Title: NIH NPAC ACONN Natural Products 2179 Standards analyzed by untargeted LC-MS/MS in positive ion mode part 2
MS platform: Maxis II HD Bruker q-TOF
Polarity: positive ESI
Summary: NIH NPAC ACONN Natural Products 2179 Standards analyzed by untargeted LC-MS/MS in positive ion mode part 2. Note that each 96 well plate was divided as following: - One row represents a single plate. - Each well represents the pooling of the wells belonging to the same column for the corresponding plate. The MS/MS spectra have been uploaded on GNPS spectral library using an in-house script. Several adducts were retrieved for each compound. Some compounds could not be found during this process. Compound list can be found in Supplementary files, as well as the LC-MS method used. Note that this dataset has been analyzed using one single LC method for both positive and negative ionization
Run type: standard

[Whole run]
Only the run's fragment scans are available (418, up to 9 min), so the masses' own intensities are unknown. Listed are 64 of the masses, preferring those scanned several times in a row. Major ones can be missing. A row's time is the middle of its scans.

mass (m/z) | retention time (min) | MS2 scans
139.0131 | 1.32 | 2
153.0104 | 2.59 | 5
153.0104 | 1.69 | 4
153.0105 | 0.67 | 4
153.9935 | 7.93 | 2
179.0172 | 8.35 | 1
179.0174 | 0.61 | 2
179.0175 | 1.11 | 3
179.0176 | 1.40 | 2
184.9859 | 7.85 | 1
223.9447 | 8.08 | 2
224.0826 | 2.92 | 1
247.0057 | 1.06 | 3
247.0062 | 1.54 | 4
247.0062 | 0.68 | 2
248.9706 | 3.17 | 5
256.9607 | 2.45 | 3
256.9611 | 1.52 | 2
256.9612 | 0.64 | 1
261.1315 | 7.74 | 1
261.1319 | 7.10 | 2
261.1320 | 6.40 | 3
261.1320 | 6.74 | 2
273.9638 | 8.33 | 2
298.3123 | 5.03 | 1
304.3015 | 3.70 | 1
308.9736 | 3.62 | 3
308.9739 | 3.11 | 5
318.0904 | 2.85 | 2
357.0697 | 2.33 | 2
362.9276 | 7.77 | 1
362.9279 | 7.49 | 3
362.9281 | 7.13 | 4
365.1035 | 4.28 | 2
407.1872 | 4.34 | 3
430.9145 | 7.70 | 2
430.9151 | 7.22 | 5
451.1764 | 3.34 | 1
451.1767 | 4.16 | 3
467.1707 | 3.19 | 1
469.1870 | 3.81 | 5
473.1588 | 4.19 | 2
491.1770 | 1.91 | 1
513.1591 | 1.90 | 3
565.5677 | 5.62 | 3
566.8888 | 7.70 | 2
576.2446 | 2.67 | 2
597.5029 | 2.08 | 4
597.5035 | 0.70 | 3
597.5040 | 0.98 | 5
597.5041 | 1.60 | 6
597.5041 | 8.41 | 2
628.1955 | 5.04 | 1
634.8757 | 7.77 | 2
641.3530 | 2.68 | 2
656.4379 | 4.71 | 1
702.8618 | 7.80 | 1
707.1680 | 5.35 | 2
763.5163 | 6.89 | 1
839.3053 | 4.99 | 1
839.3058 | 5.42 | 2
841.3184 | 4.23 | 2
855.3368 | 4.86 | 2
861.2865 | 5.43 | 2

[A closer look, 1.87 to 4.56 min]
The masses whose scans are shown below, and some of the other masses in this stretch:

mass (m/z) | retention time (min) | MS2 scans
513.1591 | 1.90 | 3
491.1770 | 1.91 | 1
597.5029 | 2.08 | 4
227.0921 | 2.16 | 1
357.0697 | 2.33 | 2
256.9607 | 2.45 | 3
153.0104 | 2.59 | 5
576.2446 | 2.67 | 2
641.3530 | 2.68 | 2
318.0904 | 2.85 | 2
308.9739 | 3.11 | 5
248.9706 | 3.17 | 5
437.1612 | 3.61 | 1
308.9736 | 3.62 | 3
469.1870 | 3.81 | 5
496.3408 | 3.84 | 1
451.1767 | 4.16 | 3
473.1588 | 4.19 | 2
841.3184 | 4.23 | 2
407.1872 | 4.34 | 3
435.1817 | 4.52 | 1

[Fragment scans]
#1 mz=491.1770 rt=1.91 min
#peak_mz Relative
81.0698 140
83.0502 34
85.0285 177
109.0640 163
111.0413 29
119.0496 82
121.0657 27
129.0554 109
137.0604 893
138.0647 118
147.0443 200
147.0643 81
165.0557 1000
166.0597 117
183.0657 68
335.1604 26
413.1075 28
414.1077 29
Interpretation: The ion is C21H31O13+. Confidence 0.98. Class: Prenol lipids.

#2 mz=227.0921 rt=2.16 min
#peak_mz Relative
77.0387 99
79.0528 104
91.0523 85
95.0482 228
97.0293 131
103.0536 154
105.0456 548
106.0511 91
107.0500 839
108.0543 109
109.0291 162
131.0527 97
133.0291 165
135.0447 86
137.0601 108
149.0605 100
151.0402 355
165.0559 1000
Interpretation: C11H15O5+; most likely C11H14O5 as [M+H]+. No structure assigned. Confidence 0.92.
Ranked candidates for C11H14O5 [M+H]+:
  Sarracenin, COC(=O)C1=COC2OC3CC1C2C(C)O3: 27%
  COC(=O)C1=COC(C)C(C=O)C1CC=O: 4%
  COC(=O)C1=COC2OC3OC(C)CC2C13: 4%
  other: 65%

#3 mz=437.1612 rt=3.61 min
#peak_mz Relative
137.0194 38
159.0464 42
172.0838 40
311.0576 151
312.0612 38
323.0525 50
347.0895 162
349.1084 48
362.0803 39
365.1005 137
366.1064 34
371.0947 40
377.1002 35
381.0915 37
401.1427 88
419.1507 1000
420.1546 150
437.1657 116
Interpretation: C25H25O7+; most likely C25H24O7 as [M+H]+. No structure assigned. Confidence 0.93.

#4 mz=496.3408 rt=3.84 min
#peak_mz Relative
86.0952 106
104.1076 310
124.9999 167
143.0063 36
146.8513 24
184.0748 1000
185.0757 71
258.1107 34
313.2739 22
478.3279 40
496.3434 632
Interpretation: The ion is C24H51NO7P+. Confidence 0.99. Class: Glycerophospholipids.

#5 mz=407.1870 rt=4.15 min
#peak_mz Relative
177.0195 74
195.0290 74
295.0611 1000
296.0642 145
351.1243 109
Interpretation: C25H27O5+; most likely C25H26O5 as [M+H]+. No structure assigned. Confidence 0.99. Class: Isoflavonoids.

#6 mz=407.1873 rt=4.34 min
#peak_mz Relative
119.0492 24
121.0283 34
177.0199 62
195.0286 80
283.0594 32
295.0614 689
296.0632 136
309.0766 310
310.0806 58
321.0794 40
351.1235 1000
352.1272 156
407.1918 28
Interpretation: C25H27O5+; most likely C25H26O5 as [M+H]+. No structure assigned. Confidence 0.96.

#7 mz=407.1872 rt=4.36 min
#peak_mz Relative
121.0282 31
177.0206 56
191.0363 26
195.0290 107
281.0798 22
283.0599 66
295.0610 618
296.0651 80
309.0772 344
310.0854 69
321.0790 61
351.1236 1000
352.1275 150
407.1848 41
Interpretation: C25H27O5+; most likely C25H26O5 as [M+H]+. No structure assigned. Confidence 0.94. Class: Isoflavonoids.

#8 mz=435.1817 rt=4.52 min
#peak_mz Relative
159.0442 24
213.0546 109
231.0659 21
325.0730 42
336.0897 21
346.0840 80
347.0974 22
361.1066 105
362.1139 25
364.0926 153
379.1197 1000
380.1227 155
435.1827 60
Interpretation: C26H27O6+; most likely C26H26O6 as [M+H]+. No structure assigned. Confidence 0.91. Class: Isoflavonoids.
Ranked candidates for C26H26O6 [M+H]+:
  COc1cc(-c2coc3c4c(c(CC=C(C)C)c(O)c3c2=O)OC(C)(C)C=C4)ccc1O (in silico): 4%
  COc1ccc(-c2coc3c(CC=C(C)C)c4c(c(O)c3c2=O)C=CC(C)(C)O4)cc1O (in silico): 4%
  COc1ccc(-c2coc3c4c(c(CC=C(C)C)c(O)c3c2=O)OC(C)(C)C=C4)cc1O (in silico): 3%
  other: 89%

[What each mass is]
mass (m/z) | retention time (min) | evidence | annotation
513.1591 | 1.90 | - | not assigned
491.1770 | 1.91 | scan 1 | C21H31O13+
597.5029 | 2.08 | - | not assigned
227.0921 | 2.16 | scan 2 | probably C11H14O5 [M+H]+
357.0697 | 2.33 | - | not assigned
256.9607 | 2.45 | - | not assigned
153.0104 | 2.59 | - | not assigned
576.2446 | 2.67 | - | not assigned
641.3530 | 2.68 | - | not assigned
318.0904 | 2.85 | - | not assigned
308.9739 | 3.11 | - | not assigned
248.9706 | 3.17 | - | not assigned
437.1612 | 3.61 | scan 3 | probably C25H24O7 [M+H]+
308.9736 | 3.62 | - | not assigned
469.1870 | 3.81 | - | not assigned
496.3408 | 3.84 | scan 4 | C24H51NO7P+
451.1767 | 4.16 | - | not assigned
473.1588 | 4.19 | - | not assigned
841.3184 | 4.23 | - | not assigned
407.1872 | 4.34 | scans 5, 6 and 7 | probably C25H26O5 [M+H]+
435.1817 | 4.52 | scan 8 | probably C26H26O6 [M+H]+